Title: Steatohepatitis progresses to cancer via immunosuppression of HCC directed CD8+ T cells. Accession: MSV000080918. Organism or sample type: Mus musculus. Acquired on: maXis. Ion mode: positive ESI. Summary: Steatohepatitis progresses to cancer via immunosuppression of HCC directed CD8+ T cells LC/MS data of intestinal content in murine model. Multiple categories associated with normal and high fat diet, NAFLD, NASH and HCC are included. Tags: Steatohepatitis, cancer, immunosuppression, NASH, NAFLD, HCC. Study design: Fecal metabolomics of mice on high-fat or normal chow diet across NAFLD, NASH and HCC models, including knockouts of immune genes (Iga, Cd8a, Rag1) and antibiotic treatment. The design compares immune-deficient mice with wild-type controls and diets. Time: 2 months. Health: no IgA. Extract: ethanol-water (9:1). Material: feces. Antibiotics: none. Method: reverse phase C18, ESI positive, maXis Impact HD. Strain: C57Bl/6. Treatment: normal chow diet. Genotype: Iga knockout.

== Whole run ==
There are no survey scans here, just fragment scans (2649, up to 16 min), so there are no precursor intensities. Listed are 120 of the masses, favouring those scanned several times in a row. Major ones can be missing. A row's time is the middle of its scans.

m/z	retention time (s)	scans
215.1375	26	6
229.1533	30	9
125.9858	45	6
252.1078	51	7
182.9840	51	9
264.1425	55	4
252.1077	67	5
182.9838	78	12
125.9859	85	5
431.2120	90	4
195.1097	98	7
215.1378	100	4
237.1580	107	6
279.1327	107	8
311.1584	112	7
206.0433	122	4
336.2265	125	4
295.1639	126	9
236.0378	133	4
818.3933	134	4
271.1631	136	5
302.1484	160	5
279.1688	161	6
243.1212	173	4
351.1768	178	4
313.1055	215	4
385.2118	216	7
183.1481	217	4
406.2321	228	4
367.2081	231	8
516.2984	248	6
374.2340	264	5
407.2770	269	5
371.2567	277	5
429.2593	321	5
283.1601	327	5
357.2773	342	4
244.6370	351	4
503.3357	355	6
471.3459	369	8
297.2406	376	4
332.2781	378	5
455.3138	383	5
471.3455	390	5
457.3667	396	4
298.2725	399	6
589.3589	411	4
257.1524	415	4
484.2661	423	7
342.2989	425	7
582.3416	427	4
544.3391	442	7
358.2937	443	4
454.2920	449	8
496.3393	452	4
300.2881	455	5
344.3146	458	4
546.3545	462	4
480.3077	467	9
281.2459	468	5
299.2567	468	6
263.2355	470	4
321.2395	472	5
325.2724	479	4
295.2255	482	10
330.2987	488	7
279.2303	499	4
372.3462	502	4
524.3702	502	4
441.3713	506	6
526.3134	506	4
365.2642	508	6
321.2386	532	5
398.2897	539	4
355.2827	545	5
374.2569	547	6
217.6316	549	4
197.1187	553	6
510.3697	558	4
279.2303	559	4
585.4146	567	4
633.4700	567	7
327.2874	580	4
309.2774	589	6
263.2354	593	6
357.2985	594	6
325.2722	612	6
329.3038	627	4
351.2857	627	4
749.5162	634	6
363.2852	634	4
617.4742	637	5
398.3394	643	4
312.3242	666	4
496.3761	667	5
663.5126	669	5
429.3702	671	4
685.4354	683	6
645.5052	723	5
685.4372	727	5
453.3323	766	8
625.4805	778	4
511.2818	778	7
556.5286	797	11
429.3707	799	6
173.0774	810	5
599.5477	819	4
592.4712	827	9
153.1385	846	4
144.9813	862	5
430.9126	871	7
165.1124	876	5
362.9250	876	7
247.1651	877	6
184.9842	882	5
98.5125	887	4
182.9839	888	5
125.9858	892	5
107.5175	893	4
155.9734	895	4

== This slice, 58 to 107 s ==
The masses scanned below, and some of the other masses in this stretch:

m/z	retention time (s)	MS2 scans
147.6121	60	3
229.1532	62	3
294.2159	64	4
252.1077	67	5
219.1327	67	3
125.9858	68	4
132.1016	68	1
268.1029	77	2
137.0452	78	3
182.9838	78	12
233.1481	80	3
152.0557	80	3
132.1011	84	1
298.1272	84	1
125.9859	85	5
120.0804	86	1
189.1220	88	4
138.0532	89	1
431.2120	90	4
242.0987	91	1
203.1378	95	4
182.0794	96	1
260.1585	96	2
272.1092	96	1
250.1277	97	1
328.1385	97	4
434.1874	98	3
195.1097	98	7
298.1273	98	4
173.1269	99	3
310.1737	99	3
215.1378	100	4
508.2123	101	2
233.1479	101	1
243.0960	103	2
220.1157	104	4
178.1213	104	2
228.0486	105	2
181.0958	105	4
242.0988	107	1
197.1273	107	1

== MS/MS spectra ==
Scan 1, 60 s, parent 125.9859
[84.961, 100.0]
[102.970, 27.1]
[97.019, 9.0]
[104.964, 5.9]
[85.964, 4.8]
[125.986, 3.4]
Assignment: Best ion formula, uncertain: C3H6Cl2N+. A better scan would help confirm this. Estimated probability 0.75.
Peaks:
  84.961 CH3Cl2+ (loss of C2H3N)
  125.986 C3H6Cl2N+ (precursor)

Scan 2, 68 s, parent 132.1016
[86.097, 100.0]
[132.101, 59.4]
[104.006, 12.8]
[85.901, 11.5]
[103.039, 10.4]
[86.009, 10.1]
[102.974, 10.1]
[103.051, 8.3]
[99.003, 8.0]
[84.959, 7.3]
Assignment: Likely formula C6H13NO2 ([M+H]+, ion C6H14NO2+). Estimated probability 0.99. Class: Carboxylic acids and derivatives.
Peaks:
  86.097 C5H12N+ (loss of CH2O2)
  132.101 C6H14NO2+ (precursor)
Structure candidates for C6H13NO2 [M+H]+, most likely first:
  Isoleucine, CCC(C)C(N)C(=O)O: 21%
  Leucine, CC(C)CC(N)C(=O)O: 5%
  none of these: 74%

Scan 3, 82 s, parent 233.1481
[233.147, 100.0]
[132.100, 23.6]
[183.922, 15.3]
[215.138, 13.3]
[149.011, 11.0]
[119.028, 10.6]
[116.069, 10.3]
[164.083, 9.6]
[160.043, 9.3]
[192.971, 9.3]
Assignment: Best ion formula, uncertain: C10H21N2O4+.

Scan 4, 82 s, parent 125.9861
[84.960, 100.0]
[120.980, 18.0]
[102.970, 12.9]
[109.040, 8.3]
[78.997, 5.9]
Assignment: Likely inorganic or metal-containing ion. Estimated probability 0.80.

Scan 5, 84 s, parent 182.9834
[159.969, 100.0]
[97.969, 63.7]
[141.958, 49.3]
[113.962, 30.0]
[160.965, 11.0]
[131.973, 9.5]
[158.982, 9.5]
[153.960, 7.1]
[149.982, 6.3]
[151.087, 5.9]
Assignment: Likely inorganic or metal-containing ion. Estimated probability 0.80.

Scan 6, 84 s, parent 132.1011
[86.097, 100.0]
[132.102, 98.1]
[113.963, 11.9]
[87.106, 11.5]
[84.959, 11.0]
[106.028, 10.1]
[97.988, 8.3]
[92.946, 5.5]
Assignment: Likely formula C6H13NO2 ([M+H]+, ion C6H14NO2+). A better scan would help confirm this. Estimated probability 0.92.
Peaks:
  86.097 C5H12N+ (loss of CH2O2)
  132.102 C6H14NO2+ (precursor)
Structure candidates for C6H13NO2 [M+H]+, most likely first:
  Leucine, CC(C)CC(N)C(=O)O: 44%
  Isoleucine, CCC(C)C(N)C(=O)O: 6%
  none of these: 50%

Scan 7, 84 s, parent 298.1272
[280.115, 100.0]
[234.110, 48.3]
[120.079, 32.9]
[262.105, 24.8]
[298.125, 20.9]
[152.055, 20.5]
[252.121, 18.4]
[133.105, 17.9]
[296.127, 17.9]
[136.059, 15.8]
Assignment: Best ion formula, uncertain: C14H20NO6+. Estimated probability 0.85.
Peaks:
  120.079 C8H10N+
  136.059 C4H10NO4+
  152.055 C4H10NO5+
  234.110 C13H16NO3+ (loss of CH2O2 + H2O)
  252.121 C13H18NO4+ (loss of CH2O2)
  262.105 C14H16NO4+ (loss of 2 H2O)
  280.115 C14H18NO5+ (loss of H2O)
  298.125 C14H20NO6+ (precursor)

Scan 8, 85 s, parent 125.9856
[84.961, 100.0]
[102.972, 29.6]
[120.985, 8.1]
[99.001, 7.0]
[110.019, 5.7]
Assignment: Probably not a sample metabolite as such: calcium adduct ion, CaC3H4NO2+. Estimated probability 0.89.

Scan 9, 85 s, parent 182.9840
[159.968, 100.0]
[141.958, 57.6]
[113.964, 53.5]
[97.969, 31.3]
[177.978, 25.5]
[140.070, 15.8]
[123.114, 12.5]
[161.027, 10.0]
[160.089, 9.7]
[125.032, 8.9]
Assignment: Likely inorganic or metal-containing ion. Estimated probability 0.80.

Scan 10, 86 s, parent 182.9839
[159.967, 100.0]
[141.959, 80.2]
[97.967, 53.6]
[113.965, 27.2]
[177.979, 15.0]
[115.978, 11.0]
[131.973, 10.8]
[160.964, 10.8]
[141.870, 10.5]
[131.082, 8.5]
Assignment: Likely inorganic or metal-containing ion. Estimated probability 0.80.

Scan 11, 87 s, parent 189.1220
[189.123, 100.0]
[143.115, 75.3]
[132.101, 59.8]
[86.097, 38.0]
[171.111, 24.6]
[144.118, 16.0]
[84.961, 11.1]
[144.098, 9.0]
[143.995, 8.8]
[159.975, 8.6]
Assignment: Composition C8H17N2O3+; not identified further. A better scan would help confirm this.

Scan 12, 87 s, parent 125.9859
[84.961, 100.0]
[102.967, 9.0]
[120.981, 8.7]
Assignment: Probably not a sample metabolite as such: calcium adduct ion, CaC3H4NO2+. Estimated probability 0.65.

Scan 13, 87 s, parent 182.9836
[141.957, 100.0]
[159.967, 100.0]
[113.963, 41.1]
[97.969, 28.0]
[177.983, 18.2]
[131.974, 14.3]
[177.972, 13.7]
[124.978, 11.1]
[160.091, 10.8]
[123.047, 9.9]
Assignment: Likely inorganic or metal-containing ion. Estimated probability 0.80.

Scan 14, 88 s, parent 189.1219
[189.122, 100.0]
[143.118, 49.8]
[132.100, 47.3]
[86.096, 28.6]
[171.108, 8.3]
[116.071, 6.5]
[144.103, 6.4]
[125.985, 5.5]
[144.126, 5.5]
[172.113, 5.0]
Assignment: Likely formula C8H16N2O3 ([M+H]+, ion C8H17N2O3+). Estimated probability 0.94.
Peaks:
  86.096 C5H12N+
  116.071 C5H10NO2+ (loss of C3H7NO)
  132.100 C6H14NO2+ (loss of C2H3NO)
  143.118 C7H15N2O+ (loss of CH2O2)
  189.122 C8H17N2O3+ (precursor)
Structure candidates for C8H16N2O3 [M+H]+, most likely first:
  Gly-Ile, CCC(C)C(NC(=O)CN)C(=O)O: 17%
  none of these: 83%

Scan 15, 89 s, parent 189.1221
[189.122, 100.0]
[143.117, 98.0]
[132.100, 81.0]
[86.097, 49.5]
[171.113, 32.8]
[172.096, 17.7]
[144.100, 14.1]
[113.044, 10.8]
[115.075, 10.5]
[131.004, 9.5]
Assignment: Composition C8H17N2O3+; not identified further. Estimated probability 1.00.
Peaks:
  86.097 C5H12N+
  115.075 C6H11O2+ (loss of C2H6N2O)
  132.100 C6H14NO2+ (loss of C2H3NO)
  143.117 C7H15N2O+ (loss of CH2O2)
  144.100 C7H14NO2+ (loss of CH3NO)
  171.113 C8H15N2O2+ (loss of H2O)
  172.096 C8H14NO3+ (loss of NH3)
  189.122 C8H17N2O3+ (precursor)

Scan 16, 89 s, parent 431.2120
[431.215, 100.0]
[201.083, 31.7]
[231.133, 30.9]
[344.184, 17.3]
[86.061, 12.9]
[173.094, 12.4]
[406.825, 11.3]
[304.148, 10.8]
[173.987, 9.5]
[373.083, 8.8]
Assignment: Likely formula C18H30N4O8 ([M+H]+, ion C18H31N4O8+). A better scan would help confirm this. Estimated probability 0.88.
Peaks:
  86.061 C4H8NO+
  173.094 C12H13O+
  231.133 C10H19N2O4+
  304.148 C12H22N3O6+
  431.215 C18H31N4O8+ (precursor)
Structure candidates for C18H30N4O8 [M+H]+, most likely first:
  CC(C)C(NC(=O)C1CC(O)CN1C(=O)C1CC(O)CN1C(=O)C(N)CO)C(=O)O (in silico): 16%
  none of these: 84%

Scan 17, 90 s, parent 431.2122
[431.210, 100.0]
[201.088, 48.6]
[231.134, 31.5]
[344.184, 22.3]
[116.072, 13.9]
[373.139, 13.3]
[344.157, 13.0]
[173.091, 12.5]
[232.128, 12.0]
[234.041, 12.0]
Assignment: Likely formula C18H30N4O8 ([M+H]+, ion C18H31N4O8+). A better scan would help confirm this. Estimated probability 0.83.
Peaks:
  173.091 C7H13N2O3+
  231.134 C10H19N2O4+
  232.128 C9H18N3O4+
  431.210 C18H31N4O8+ (precursor)
Structure candidates for C18H30N4O8 [M+H]+, most likely first:
  CC(C)C(NC(=O)C1CC(O)CN1C(=O)C1CC(O)CN1C(=O)C(N)CO)C(=O)O (in silico): 16%
  none of these: 84%

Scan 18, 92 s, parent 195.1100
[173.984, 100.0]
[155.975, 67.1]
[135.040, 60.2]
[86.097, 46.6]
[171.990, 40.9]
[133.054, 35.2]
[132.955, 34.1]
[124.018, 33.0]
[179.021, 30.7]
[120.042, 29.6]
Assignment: By mass alone: 86.097 C5H12N+. No confident formula. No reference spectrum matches.

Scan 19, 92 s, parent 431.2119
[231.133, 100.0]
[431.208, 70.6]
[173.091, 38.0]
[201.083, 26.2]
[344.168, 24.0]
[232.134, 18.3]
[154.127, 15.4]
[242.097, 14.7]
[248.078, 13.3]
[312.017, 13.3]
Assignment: Likely formula C18H30N4O8 ([M+H]+, ion C18H31N4O8+). A better scan would help confirm this. Estimated probability 0.86.
Peaks:
  173.091 C7H13N2O3+
  231.133 C10H19N2O4+
  242.097 C6H16N3O7+
  344.168 C16H26NO7+ (loss of C2H5N3O)
  431.208 C18H31N4O8+ (precursor)
Structure candidates for C18H30N4O8 [M+H]+, most likely first:
  CC(C)C(NC(=O)C1CC(O)CN1C(=O)C1CC(O)CN1C(=O)C(N)CO)C(=O)O (in silico): 16%
  none of these: 84%

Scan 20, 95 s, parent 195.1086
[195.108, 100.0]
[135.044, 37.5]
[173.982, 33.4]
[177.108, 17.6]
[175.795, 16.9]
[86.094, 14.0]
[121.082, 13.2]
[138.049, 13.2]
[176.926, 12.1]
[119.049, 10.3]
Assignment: Composition C8H16N2NaO2+; not identified further. Another ion of the same compound would help confirm this.

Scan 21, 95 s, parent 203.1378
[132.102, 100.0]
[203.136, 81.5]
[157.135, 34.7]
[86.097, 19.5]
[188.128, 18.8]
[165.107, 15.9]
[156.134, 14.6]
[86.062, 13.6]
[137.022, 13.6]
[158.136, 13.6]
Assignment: Likely formula C9H18N2O3 ([M+H]+, ion C9H19N2O3+).

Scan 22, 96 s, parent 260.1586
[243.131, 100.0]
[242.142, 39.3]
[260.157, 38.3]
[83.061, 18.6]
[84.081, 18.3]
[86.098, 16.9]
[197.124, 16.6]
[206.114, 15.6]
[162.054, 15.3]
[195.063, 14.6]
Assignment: Best ion formula, uncertain: C11H22N3O4+. A better scan would help confirm this.

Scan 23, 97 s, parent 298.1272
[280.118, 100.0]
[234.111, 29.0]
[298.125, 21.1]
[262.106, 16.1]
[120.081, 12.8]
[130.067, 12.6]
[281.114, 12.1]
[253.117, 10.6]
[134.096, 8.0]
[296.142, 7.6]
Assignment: Best ion formula, uncertain: C14H20NO6+. Estimated probability 0.83.
Peaks:
  120.081 C8H10N+
  134.096 C9H12N+
  234.111 C13H16NO3+ (loss of CH2O2 + H2O)
  262.106 C14H16NO4+ (loss of 2 H2O)
  280.118 C14H18NO5+ (loss of H2O)
  298.125 C14H20NO6+ (precursor)
Structure candidates for C14H19NO6 [M+H]+, most likely first:
  COc1ccc(C=NC2C(O)OC(CO)C(O)C2O)cc1: 14%
  none of these: 86%

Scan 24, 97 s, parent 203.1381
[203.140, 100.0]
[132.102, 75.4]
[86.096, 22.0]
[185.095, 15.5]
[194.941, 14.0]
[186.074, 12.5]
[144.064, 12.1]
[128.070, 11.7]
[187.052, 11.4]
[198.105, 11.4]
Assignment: Neutral losses: C3H9N to 144.064. By mass alone: 86.096 C5H12N+. Formula candidates: C9H19N2O3+, score 0.12. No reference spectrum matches.

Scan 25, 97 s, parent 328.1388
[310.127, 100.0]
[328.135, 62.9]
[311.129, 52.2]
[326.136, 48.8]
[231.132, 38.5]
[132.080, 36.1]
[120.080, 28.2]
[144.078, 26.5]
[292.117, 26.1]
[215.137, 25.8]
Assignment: Best ion formula, uncertain: C15H22NO7+. A better scan would help confirm this.

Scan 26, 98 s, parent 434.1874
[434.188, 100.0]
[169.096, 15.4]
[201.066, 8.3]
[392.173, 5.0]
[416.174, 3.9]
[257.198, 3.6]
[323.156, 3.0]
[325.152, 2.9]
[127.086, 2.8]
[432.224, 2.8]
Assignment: Neutral losses: H2O to 416.174. Formula candidates: C19H29N3NaO7+, score 0.12. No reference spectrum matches.

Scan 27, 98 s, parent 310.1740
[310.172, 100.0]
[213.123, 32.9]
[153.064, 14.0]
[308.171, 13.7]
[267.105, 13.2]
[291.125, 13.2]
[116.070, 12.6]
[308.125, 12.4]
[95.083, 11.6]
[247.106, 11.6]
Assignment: Composition C15H24N3O4+; not identified further. A better scan would help confirm this.

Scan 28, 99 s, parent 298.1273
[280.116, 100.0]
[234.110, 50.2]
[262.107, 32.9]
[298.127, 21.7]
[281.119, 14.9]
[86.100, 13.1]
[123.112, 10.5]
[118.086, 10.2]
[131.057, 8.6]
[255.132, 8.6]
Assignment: Likely formula C14H19NO6 ([M+H]+, ion C14H20NO6+). Estimated probability 0.79.
Peaks:
  118.086 C5H12NO2+
  234.110 C13H16NO3+ (loss of CH2O2 + H2O)
  262.107 C14H16NO4+ (loss of 2 H2O)
  280.116 C14H18NO5+ (loss of H2O)
  298.127 C14H20NO6+ (precursor)

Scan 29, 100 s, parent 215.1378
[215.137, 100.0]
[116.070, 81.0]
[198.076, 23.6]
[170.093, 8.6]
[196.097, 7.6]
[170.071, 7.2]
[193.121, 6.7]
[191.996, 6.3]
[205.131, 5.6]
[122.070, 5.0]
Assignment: Likely formula C10H18N2O3 ([M+H]+, ion C10H19N2O3+). A better scan would help confirm this. Estimated probability 0.82.
Peaks:
  116.070 C5H10NO2+ (loss of C5H9NO)
  215.137 C10H19N2O3+ (precursor)
Structure candidates for C10H18N2O3 [M+H]+, most likely first:
  Valylproline, CC(C)C(N)C(=O)N1CCCC1C(=O)O: 12%
  none of these: 88%

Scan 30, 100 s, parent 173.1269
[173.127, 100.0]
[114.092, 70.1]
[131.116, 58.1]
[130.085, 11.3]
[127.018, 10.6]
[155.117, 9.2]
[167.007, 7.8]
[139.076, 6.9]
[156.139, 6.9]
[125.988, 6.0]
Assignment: Likely formula C8H16N2O2 ([M+H]+, ion C8H17N2O2+). Estimated probability 0.92.
Peaks:
  114.092 C6H12NO+ (loss of C2H5NO)
  130.085 C6H12NO2+ (loss of C2H5N)
  131.116 C6H15N2O+ (loss of C2H2O)
  155.117 C8H15N2O+ (loss of H2O)
  173.127 C8H17N2O2+ (precursor)

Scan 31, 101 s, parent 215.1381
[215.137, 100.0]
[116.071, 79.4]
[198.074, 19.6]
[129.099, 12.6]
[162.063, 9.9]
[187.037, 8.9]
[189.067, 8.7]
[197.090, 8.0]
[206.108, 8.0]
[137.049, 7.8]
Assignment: Likely formula C10H18N2O3 ([M+H]+, ion C10H19N2O3+). A better scan would help confirm this. Estimated probability 0.78.
Peaks:
  116.071 C5H10NO2+ (loss of C5H9NO)
  215.137 C10H19N2O3+ (precursor)

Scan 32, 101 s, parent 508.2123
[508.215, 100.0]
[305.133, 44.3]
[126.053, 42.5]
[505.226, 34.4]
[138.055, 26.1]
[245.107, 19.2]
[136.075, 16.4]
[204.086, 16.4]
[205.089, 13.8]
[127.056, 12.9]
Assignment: Neutral losses: C8H13NO5 to 305.133. No confident formula. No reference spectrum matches.

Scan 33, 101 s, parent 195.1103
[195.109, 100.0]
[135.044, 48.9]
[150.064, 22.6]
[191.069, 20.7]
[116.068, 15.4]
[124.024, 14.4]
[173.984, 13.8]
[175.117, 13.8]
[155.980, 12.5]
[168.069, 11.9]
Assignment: Appears at about the same time as scan 30, and the two masses fit one molecule, C8H16N2O2, as [M+H]+ there and [M+Na]+ here. From this scan alone: No confident formula. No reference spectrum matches.

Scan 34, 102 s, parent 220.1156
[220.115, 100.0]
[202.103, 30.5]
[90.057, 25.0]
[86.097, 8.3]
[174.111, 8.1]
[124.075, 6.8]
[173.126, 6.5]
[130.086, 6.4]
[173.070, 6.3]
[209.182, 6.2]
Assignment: Best ion formula, uncertain: C9H18NO5+.

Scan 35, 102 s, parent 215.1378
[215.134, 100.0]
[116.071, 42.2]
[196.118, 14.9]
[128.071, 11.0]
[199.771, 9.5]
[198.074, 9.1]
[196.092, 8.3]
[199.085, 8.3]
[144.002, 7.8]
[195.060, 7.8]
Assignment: By mass alone: 128.071 C6H10NO2+, 116.071 C5H10NO2+. Formula candidates: C10H19N2O3+, score 0.09. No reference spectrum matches.

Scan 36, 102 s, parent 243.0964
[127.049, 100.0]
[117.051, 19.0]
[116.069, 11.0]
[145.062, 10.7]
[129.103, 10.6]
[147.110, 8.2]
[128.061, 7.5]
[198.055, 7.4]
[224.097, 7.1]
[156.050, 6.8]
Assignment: Likely formula C10H14N2O5 ([M+H]+, ion C10H15N2O5+). Estimated probability 0.87.
Peaks:
  116.069 C5H10NO2+
  127.049 C5H7N2O2+
  129.103 C6H13N2O+
Structure candidates for C10H14N2O5 [M+H]+, most likely first:
  Thymidine, Cc1cn(C2CC(O)C(CO)O2)c(=O)[nH]c1=O: 22%
  none of these: 78%

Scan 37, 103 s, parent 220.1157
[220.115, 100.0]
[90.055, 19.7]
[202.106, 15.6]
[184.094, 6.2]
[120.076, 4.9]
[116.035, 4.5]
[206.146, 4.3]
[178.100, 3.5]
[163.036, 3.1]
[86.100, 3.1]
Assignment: Tentatively pantothenic acid, CC(C)(CO)C(O)C(=O)NCCC(=O)O (C9H17NO5, [M+H]+).

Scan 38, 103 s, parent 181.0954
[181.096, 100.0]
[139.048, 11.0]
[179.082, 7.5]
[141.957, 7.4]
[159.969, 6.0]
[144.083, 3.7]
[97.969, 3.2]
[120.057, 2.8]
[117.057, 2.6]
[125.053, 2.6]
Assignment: Best ion formula, uncertain: C9H13N2O2+. Possibly formed in the source.

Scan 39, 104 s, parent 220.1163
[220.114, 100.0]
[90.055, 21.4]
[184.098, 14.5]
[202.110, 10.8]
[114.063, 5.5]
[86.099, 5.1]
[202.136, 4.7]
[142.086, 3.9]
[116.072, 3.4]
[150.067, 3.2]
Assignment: Likely formula C9H17NO5 ([M+H]+, ion C9H18NO5+).

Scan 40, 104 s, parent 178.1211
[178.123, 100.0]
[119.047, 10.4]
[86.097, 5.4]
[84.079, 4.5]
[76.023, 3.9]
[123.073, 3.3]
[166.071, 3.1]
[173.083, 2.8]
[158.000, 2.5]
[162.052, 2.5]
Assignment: Best ion formula, uncertain: C11H16NO+. A better scan would help confirm this.

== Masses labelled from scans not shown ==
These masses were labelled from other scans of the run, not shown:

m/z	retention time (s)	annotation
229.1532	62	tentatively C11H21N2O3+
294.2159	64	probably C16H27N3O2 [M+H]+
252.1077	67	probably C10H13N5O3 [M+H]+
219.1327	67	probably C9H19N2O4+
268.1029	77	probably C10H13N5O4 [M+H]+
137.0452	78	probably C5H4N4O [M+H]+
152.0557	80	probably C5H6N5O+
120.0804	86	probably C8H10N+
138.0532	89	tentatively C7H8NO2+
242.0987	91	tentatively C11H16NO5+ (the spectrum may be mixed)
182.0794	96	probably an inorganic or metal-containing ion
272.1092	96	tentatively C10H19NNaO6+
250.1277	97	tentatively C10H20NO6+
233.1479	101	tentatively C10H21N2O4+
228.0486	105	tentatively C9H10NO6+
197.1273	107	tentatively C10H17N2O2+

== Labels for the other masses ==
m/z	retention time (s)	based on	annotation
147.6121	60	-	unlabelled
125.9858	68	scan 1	tentatively C3H6Cl2N+
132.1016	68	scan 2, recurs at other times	probably C6H13NO2 [M+H]+ (perhaps background, or a peak's tail)
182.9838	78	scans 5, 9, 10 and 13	probably an inorganic or metal-containing ion
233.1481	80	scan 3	tentatively C10H21N2O4+
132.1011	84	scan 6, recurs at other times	probably C6H13NO2 [M+H]+ (perhaps background, or a peak's tail)
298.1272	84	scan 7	tentatively C14H20NO6+
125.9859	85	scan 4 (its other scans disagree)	probably an inorganic or metal-containing ion
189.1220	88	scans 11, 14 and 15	probably C8H16N2O3 [M+H]+
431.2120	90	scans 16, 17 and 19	probably C18H30N4O8 [M+H]+
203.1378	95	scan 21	probably C9H18N2O3 [M+H]+
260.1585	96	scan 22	tentatively C11H22N3O4+
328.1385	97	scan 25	tentatively C15H22NO7+
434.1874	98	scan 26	unlabelled
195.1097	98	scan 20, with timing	probably [M+Na]+ of the molecule that gives 173.1269 (C8H16N2O2)
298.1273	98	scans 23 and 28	probably C14H19NO6 [M+H]+
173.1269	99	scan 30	probably C8H16N2O2 [M+H]+
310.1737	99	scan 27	probably C15H24N3O4+
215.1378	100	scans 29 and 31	probably C10H18N2O3 [M+H]+
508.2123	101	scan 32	unlabelled
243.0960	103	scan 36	probably C10H14N2O5 [M+H]+
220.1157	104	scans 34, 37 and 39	tentatively pantothenic acid, C9H17NO5 [M+H]+
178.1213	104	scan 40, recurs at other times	tentatively C11H16NO+ (perhaps background, or a peak's tail)
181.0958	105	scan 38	tentatively C9H13N2O2+
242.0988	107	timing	probably [M+Na]+ of the molecule that gives 220.1157 (tentatively pantothenic acid)

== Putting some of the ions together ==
- At 99 s, 2 masses probably come from one molecule, C8H16N2O2: 173.1269 [M+H]+ and 195.1097 [M+Na]+.
- At 104 s, 2 masses probably come from one molecule, tentatively pantothenic acid (C9H17NO5): 220.1157 [M+H]+ and 242.0988 [M+Na]+.